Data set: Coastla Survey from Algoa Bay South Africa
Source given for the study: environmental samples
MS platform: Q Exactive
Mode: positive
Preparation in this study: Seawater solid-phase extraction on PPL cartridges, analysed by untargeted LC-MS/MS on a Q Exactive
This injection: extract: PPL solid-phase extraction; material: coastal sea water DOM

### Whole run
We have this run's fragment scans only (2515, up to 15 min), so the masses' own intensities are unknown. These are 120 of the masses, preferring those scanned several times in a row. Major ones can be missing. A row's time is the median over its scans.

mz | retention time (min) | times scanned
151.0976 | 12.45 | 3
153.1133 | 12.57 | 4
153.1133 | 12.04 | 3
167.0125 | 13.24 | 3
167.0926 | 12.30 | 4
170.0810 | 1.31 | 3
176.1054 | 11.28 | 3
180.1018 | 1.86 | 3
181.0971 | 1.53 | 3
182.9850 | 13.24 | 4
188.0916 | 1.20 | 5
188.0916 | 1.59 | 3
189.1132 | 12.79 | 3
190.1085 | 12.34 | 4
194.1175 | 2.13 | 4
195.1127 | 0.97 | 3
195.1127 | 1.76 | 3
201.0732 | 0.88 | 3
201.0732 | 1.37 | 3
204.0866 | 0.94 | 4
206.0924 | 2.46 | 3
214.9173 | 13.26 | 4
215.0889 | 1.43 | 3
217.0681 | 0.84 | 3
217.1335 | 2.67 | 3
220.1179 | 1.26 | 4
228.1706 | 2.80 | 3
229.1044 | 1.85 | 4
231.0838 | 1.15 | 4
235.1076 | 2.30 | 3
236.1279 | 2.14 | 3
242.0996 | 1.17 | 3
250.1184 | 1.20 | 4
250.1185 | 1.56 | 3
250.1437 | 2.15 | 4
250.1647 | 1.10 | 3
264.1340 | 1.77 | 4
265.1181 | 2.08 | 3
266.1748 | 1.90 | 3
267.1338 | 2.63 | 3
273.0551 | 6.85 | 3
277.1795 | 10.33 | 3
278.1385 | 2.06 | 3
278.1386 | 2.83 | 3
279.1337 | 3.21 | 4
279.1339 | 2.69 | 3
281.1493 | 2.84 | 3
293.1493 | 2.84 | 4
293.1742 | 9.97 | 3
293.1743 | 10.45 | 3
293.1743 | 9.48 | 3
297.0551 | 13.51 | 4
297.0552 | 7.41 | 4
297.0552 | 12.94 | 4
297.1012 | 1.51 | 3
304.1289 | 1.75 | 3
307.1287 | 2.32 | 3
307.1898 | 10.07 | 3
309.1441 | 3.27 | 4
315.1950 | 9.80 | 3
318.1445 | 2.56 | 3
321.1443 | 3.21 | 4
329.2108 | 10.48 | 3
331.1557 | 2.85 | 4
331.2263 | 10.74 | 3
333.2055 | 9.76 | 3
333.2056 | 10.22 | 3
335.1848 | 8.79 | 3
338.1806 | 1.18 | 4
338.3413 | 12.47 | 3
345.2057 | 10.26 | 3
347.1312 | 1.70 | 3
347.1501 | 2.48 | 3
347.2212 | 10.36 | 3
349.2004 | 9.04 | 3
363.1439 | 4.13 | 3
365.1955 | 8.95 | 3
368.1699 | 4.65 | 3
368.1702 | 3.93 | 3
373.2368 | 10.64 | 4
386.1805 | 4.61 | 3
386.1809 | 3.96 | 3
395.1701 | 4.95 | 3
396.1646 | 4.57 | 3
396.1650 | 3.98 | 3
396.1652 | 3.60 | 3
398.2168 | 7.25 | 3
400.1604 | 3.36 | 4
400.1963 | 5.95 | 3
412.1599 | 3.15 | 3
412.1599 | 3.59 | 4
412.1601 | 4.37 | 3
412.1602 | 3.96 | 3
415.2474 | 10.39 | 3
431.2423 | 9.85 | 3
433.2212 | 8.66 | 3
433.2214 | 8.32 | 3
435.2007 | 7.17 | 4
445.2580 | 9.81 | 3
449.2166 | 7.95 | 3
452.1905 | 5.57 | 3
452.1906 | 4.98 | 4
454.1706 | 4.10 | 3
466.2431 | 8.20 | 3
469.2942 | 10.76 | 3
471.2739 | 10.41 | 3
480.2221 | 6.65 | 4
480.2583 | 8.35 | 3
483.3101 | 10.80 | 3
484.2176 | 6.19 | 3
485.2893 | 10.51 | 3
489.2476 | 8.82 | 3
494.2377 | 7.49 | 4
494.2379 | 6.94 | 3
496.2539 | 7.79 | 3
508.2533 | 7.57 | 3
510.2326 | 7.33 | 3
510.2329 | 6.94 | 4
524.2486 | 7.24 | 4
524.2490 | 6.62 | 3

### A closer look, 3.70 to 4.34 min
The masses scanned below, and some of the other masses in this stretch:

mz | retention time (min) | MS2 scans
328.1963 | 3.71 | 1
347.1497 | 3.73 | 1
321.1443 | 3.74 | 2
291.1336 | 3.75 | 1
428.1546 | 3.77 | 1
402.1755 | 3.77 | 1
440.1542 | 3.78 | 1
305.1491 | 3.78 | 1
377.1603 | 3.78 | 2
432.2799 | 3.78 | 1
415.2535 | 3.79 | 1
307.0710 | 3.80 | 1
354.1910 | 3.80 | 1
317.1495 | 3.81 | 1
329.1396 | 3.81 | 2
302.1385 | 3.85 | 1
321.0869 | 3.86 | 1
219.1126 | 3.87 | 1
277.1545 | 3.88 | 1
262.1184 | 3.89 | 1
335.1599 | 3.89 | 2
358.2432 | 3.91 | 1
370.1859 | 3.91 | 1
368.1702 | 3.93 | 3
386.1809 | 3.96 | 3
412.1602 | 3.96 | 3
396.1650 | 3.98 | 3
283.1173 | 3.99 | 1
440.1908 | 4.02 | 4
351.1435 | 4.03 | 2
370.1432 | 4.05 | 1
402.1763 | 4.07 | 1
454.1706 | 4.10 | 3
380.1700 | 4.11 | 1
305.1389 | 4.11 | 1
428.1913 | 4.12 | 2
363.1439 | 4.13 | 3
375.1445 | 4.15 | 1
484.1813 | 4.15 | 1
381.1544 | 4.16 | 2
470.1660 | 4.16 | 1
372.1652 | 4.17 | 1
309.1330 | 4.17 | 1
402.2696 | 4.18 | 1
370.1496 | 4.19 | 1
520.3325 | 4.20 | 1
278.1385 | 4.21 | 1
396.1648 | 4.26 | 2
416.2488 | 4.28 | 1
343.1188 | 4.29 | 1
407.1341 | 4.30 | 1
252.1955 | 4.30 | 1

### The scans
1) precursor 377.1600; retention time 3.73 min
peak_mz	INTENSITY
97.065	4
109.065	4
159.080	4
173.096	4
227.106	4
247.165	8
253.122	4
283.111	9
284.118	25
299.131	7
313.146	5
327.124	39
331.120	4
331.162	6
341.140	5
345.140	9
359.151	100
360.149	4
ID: Candidate ion formulas, none certain: C21H21N4O3+ 0.82. If right, neutral C21H20N4O3, [M+H]+. If C21H21N4O3+: assigned product ions: 359.151 C21H19N4O2+, 341.140 C21H17N4O+, 331.120 C19H15N4O2+, 327.124 C20H15N4O+, 313.146 C20H17N4+, 299.131 C19H15N4+, 284.118 C19H14N3+, 159.080 C11H11O+, 109.065 C7H9O+. Precursor loses H2O to 359.151.

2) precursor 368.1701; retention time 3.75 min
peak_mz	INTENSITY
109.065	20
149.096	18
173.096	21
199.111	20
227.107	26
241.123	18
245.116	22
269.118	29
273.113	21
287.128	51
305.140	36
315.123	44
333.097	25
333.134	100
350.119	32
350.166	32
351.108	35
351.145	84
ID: Candidate ion formulas, none certain: C18H26NO7+ 0.66. If right, neutral C18H22O7, [M+NH4]+. If C18H26NO7+: fragments: 351.145 C18H23O7+, 333.134 C18H21O6+, 315.123 C18H19O5+, 305.140 C17H21O5+, 287.128 C17H19O4+, 273.113 C16H17O4+, 269.118 C17H17O3+, 241.123 C16H17O2+, 227.107 C15H15O2+, 199.111 C14H15O+, 109.065 C7H9O+. Precursor loses NH3 to 351.145, H2O + NH3 to 333.134.

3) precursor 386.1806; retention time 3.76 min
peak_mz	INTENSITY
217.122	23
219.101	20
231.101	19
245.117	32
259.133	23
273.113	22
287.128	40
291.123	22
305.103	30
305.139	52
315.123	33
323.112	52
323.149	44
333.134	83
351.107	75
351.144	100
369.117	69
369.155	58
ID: Ion C18H28NO8+, likely [M+NH4]+ of C18H24O8; structure open. Estimated probability 0.95.
Fragment ions: 369.155 = C18H25O8+ (NH3 lost); 351.144 = C18H23O7+ (H2O + NH3 lost); 333.134 = C18H21O6+ (2 H2O + NH3 lost); 323.149 = C17H23O6+ (CH5NO2 lost); 323.112 = C16H19O7+; 315.123 = C18H19O5+; 305.139 = C17H21O5+; 305.103 = C16H17O6+; 291.123 = C16H19O5+; 287.128 = C17H19O4+; 273.113 = C16H17O4+; 259.133 = C16H19O3+; 245.117 = C15H17O3+; 217.122 = C14H17O2+

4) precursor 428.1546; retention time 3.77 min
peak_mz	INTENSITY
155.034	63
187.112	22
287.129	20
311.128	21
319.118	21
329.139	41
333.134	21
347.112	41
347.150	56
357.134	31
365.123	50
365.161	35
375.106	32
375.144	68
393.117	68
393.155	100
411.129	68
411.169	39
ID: Composition C19H26NO10+; not identified further. Estimated probability 0.99.
Fragment ions: 411.129 = C19H23O10+ (NH3 lost); 365.123 = C18H21O8+ (CH5NO2 lost); 347.112 = C18H19O7+; 333.134 = C18H21O6+ (CH5NO4 lost); 319.118 = C17H19O6+; 287.129 = C17H19O4+; 155.034 = C7H7O4+

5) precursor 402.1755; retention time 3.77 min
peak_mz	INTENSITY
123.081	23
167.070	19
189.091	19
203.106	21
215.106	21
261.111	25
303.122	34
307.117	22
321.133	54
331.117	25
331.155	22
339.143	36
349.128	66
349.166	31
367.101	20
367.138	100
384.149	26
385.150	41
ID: Ion C18H28NO9+, likely [M+NH4]+ of C18H24O9; structure open. Estimated probability 0.89.
Fragment ions: 385.150 = C18H25O9+ (NH3 lost); 367.138 = C18H23O8+ (H2O + NH3 lost); 349.128 = C18H21O7+ (2 H2O + NH3 lost); 307.117 = C16H19O6+; 303.122 = C17H19O5+; 215.106 = C14H15O2+; 189.091 = C12H13O2+; 167.070 = C9H11O3+

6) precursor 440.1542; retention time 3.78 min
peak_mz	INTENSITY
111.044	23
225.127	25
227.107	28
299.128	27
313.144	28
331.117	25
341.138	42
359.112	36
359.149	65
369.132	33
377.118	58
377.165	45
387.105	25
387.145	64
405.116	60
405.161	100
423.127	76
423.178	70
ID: Small ions: 111.044 C6H7O2+.

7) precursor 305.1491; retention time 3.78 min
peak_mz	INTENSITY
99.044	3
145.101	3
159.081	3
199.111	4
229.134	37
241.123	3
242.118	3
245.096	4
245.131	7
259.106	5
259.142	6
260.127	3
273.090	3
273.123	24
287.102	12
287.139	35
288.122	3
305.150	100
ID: Composition C16H21N2O4+; not identified further. Estimated probability 0.99.
Fragment ions: 305.150 = C16H21N2O4+ precursor; 287.139 = C16H19N2O3+ (H2O lost); 242.118 = C15H16NO2+ (CH5NO2 lost); 229.134 = C14H17N2O+ (C2H4O3 lost); 159.081 = C11H11O+; 99.044 = C5H7O2+

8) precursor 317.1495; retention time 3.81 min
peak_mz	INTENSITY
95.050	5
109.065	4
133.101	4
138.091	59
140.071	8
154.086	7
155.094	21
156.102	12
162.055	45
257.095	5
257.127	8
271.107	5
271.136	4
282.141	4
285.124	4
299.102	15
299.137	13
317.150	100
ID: Composition C17H21N2O4+; not identified further. Estimated probability 1.00.
Fragment ions: 317.150 = C17H21N2O4+ precursor; 285.124 = C16H17N2O3+ (CH4O lost); 162.055 = C9H8NO2+; 156.102 = C8H14NO2+; 154.086 = C8H12NO2+; 140.071 = C7H10NO2+; 138.091 = C8H12NO+; 109.065 = C7H9O+; 95.050 = C6H7O+

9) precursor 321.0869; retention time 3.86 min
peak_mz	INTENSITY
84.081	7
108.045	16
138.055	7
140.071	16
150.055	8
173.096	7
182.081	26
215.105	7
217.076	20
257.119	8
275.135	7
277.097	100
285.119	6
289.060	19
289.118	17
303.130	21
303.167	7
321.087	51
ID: Candidate ion formulas, none certain: C18H13N2O4+ 0.25. Precursor loses CO2 to 277.097. Small ions: 138.055 C7H8NO2+, 108.045 C6H6NO+, 84.081 C5H10N+.

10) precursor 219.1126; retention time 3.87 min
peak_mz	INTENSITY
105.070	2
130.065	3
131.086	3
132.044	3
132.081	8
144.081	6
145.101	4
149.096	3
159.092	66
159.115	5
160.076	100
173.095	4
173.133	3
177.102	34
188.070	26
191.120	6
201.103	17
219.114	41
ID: Ion C12H15N2O2+, likely [M+H]+ of C12H14N2O2; structure open. Estimated probability 0.96.
Fragment ions: 219.114 = C12H15N2O2+ precursor; 201.103 = C12H13N2O+ (H2O lost); 188.070 = C11H10NO2+ (CH5N lost); 177.102 = C10H13N2O+ (C2H2O lost); 160.076 = C10H10NO+ (C2H5NO lost); 159.092 = C10H11N2+ (C2H4O2 lost); 144.081 = C10H10N+ (C2H5NO2 lost); 132.081 = C9H10N+ (C3H5NO2 lost)
Candidates for C12H14N2O2 [M+H]+, with the chance of each: N-Acetylserotonin, CC(=O)NCCc1c[nH]c2ccc(O)cc12 11%; 3a-acetoxyl-1,2,3,3a,8,8a-hexahydropyrrolo-[2,3-b]indol, CC(=O)OC12CCNC1Nc1ccccc12 3%; something else 86%

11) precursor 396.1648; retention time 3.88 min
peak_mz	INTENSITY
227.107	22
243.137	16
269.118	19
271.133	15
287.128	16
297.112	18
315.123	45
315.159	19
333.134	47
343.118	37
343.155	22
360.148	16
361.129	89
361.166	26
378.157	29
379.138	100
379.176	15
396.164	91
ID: Composition C19H26NO8+; not identified further. Estimated probability 0.99.
Fragment ions: 396.164 = C19H26NO8+ precursor; 379.138 = C19H23O8+ (NH3 lost); 378.157 = C19H24NO7+ (H2O lost); 361.129 = C19H21O7+ (H2O + NH3 lost); 343.118 = C19H19O6+ (2 H2O + NH3 lost); 333.134 = C18H21O6+ (CH5NO2 lost); 315.123 = C18H19O5+; 297.112 = C18H17O4+; 287.128 = C17H19O4+; 271.133 = C17H19O3+; 269.118 = C17H17O3+; 227.107 = C15H15O2+

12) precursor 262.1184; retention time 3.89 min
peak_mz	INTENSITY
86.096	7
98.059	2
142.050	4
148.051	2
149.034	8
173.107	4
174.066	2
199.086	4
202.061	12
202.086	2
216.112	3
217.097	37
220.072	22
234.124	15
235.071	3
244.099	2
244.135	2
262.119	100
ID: Putatively Imazapyr (C13H15N3O3, [M+H]+): CC(C)C1(C)N=C(c2ncccc2C(=O)O)NC1=O No standard was run, so an isomer is possible.
Fragment ions: 262.119 = C13H16N3O3+ precursor; 234.124 = C12H16N3O2+ (CO lost); 220.072 = C10H10N3O3+ (C3H6 lost); 217.097 = C12H13N2O2+ (CH3NO lost); 202.061 = C10H8N3O2+ (C3H8O lost); 199.086 = C12H11N2O+ (CH5NO2 lost); 174.066 = C9H8N3O+ (C4H8O2 lost); 149.034 = C7H5N2O2+; 148.051 = C7H6N3O+; 86.096 = C5H12N+

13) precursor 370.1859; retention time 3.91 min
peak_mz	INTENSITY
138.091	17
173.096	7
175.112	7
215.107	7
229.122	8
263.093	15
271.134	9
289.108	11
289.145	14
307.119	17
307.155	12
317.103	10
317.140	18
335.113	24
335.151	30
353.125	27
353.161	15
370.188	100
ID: Composition C18H28NO7+; not identified further. Estimated probability 0.99.
Fragment ions: 370.188 = C18H28NO7+ precursor; 353.161 = C18H25O7+ (NH3 lost); 335.151 = C18H23O6+ (H2O + NH3 lost); 317.140 = C18H21O5+ (2 H2O + NH3 lost); 307.155 = C17H23O5+ (CH5NO2 lost); 307.119 = C16H19O6+; 289.145 = C17H21O4+; 289.108 = C16H17O5+; 271.134 = C17H19O3+; 229.122 = C15H17O2+; 175.112 = C12H15O+

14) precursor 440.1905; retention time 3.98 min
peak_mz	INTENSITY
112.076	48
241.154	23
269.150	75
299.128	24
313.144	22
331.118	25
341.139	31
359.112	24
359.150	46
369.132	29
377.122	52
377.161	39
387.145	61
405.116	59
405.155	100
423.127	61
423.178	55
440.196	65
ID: Composition C21H30NO9+; not identified further. Estimated probability 0.99.
Fragment ions: 440.196 = C21H30NO9+ precursor; 405.155 = C21H25O8+ (H2O + NH3 lost); 387.145 = C21H23O7+ (2 H2O + NH3 lost); 377.161 = C20H25O7+ (CH5NO2 lost); 359.150 = C20H23O6+; 341.139 = C20H21O5+; 331.118 = C18H19O6+; 313.144 = C19H21O4+; 299.128 = C18H19O4+

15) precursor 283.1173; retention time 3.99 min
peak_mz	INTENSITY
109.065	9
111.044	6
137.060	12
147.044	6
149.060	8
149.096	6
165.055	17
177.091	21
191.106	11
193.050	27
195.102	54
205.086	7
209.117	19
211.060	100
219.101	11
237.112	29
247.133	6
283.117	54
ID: Composition C14H19O6+; not identified further. Estimated probability 0.99.
Fragment ions: 283.117 = C14H19O6+ precursor; 219.101 = C13H15O3+ (CH2O2 + H2O lost); 211.060 = C10H11O5+ (C4H8O lost); 209.117 = C12H17O3+ (C2H2O3 lost); 205.086 = C12H13O3+ (C2H6O3 lost); 195.102 = C11H15O3+ (C3H4O3 lost); 193.050 = C10H9O4+ (C4H10O2 lost); 191.106 = C12H15O2+ (C2H4O4 lost); 177.091 = C11H13O2+; 165.055 = C9H9O3+; 149.060 = C9H9O2+; 147.044 = C9H7O2+; 137.060 = C8H9O2+; 111.044 = C6H7O2+; 109.065 = C7H9O+
Candidates for C14H18O6 [M+H]+, with the chance of each: CC1CCC2C(=O)C(=O)OC3OC4(C)CCC1C32OO4 10%; something else 90%

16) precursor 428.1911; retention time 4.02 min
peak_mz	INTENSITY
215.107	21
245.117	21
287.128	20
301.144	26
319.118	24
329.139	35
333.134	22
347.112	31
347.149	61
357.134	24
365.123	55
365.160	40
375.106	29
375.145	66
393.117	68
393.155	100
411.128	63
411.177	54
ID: Ion C20H30NO9+, likely [M+NH4]+ of C20H26O9; structure open. Estimated probability 0.94.
Fragment ions: 393.155 = C20H25O8+ (H2O + NH3 lost); 375.145 = C20H23O7+ (2 H2O + NH3 lost); 365.160 = C19H25O7+ (CH5NO2 lost); 365.123 = C18H21O8+; 357.134 = C20H21O6+; 347.149 = C19H23O6+; 347.112 = C18H19O7+; 333.134 = C18H21O6+; 329.139 = C19H21O5+; 319.118 = C17H19O6+; 301.144 = C18H21O4+; 287.128 = C17H19O4+; 245.117 = C15H17O3+; 215.107 = C14H15O2+

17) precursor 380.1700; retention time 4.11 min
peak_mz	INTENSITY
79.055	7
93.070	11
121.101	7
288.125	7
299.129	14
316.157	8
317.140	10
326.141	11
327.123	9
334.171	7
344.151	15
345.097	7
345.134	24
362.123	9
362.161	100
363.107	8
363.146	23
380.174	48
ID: Composition C19H26NO7+; not identified further. Estimated probability 1.00.
Fragment ions: 380.174 = C19H26NO7+ precursor; 363.146 = C19H23O7+ (NH3 lost); 362.161 = C19H24NO6+ (H2O lost); 345.134 = C19H21O6+ (H2O + NH3 lost); 344.151 = C19H22NO5+ (2 H2O lost); 327.123 = C19H19O5+ (2 H2O + NH3 lost); 326.141 = C19H20NO4+ (3 H2O lost); 317.140 = C18H21O5+ (CH5NO2 lost); 299.129 = C18H19O4+; 93.070 = C7H9+; 79.055 = C6H7+

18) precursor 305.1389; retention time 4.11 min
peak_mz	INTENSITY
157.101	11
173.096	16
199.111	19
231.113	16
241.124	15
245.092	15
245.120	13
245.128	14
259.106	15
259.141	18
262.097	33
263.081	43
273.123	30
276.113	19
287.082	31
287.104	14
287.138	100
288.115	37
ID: Precursor loses C2H4O2 to 245.120, CH2O2 + H2O to 241.124.

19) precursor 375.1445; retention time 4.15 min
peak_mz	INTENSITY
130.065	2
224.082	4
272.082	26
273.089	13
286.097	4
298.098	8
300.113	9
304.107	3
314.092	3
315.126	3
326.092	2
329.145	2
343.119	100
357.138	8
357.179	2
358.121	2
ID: Composition C20H23O7+; not identified further. May be an in-source fragment. Estimated probability 0.97.
Fragment ions: 343.119 = C19H19O6+ (CH4O lost)

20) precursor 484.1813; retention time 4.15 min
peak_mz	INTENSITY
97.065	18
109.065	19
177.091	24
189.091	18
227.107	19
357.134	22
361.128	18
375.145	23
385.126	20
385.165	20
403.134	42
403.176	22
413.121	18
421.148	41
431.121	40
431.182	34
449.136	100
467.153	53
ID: Ion formula probably C22H30NO11+.

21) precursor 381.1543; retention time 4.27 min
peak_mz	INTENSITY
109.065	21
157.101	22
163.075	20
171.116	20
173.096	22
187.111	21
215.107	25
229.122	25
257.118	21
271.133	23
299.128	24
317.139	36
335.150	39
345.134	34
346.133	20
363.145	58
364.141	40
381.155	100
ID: Composition C19H25O8+; not identified further. Estimated probability 1.00.
Fragment ions: 381.155 = C19H25O8+ precursor; 363.145 = C19H23O7+ (H2O lost); 345.134 = C19H21O6+ (2 H2O lost); 335.150 = C18H23O6+ (CH2O2 lost); 317.139 = C18H21O5+ (CH2O2 + H2O lost); 299.128 = C18H19O4+; 271.133 = C17H19O3+; 257.118 = C16H17O3+; 229.122 = C15H17O2+; 215.107 = C14H15O2+; 171.116 = C13H15+; 163.075 = C10H11O2+; 109.065 = C7H9O+

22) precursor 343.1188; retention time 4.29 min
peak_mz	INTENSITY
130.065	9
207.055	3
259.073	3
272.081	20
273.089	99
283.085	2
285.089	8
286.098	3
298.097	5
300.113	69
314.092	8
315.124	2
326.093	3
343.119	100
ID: Ion C20H15N4O2+, likely [M+H]+ of C20H14N4O2; structure open. Estimated probability 0.93.
Fragment ions: 343.119 = C20H15N4O2+ precursor; 314.092 = C19H12N3O2+ (CH3N lost); 300.113 = C19H14N3O+ (HNCO lost); 273.089 = C17H11N3O+•; 272.081 = C17H10N3O+ (C3H5NO lost); 130.065 = C9H8N+

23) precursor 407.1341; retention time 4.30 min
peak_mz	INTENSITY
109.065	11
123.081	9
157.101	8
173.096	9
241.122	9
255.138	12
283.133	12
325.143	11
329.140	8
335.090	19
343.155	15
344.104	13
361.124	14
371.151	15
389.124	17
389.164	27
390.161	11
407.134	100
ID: Small ions: 109.065 C7H9O+.

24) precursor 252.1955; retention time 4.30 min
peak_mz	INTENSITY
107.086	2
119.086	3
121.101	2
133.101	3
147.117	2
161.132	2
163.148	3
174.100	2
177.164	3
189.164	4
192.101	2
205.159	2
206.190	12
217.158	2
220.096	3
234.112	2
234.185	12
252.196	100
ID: Composition C15H26NO2+; not identified further. Estimated probability 1.00.
Fragment ions: 252.196 = C15H26NO2+ precursor; 234.185 = C15H24NO+ (H2O lost); 217.158 = C15H21O+ (H2O + NH3 lost); 206.190 = C14H24N+ (CH2O2 lost); 205.159 = C14H21O+ (CH5NO lost); 189.164 = C14H21+ (CH5NO2 lost); 177.164 = C13H21+ (C2H5NO2 lost); 163.148 = C12H19+ (C3H7NO2 lost); 161.132 = C12H17+ (C3H9NO2 lost); 147.117 = C11H15+; 119.086 = C9H11+; 107.086 = C8H11+

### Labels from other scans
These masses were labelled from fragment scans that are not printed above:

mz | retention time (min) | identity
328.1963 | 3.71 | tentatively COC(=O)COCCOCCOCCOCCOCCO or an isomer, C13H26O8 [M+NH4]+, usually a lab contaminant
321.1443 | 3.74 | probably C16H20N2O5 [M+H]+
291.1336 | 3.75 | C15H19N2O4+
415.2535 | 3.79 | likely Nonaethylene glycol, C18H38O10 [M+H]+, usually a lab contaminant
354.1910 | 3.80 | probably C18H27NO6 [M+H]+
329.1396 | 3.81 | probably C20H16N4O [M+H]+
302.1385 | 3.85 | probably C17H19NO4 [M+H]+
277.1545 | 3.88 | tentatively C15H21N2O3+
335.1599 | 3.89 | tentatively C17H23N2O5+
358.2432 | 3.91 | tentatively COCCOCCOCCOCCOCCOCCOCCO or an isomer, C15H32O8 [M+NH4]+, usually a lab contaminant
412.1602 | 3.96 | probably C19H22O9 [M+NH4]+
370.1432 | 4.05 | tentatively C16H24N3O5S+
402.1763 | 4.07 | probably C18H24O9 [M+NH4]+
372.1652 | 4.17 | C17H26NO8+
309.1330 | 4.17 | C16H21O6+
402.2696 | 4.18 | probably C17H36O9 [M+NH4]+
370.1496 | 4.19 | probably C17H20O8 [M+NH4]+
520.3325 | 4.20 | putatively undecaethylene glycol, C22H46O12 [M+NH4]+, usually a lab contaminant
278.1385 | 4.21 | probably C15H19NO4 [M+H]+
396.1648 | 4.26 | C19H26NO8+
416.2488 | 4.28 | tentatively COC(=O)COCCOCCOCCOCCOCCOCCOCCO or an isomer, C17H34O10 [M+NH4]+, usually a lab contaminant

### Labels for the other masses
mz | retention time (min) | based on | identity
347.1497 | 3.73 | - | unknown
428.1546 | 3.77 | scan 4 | C19H26NO10+
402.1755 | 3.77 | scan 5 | probably C18H24O9 [M+NH4]+
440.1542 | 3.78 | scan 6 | unknown
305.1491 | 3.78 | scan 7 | C16H21N2O4+
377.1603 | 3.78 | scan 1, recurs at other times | unknown (perhaps background, or a peak's tail)
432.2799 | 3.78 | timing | probably [M+NH4]+ of the molecule that gives 415.2535 (likely Nonaethylene glycol), usually a lab contaminant
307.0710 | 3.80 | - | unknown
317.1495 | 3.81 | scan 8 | C17H21N2O4+
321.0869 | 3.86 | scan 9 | unknown
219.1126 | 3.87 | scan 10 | probably C12H14N2O2 [M+H]+
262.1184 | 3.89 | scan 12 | putatively Imazapyr, C13H15N3O3 [M+H]+
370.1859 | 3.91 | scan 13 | C18H28NO7+
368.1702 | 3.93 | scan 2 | unknown
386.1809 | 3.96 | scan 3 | probably C18H24O8 [M+NH4]+
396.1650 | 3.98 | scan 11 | C19H26NO8+
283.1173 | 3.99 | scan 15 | C14H19O6+
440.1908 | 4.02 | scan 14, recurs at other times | C21H30NO9+ (perhaps background, or a peak's tail)
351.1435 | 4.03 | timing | probably [M+H-H2O]+ of the molecule that gives 386.1809 (C18H24O8)
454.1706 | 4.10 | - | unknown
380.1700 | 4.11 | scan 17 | C19H26NO7+
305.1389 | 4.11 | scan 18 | unknown
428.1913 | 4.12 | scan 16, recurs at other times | probably C20H26O9 [M+NH4]+ (perhaps background, or a peak's tail)
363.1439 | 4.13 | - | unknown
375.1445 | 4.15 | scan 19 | probably C20H23O7+
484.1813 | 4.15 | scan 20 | tentatively C22H30NO11+
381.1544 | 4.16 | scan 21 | C19H25O8+
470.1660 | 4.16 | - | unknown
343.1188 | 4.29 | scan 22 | probably C20H14N4O2 [M+H]+
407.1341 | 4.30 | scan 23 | unknown
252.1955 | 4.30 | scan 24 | C15H26NO2+

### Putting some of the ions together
- At 3.79 min, 2 masses probably come from one molecule, likely Nonaethylene glycol (C18H38O10), usually a lab contaminant: 415.2535 [M+H]+ and 432.2799 [M+NH4]+.
- At 3.96 min, 2 masses probably come from one molecule, C18H24O8: 386.1809 [M+NH4]+ and 351.1435 [M+H-H2O]+.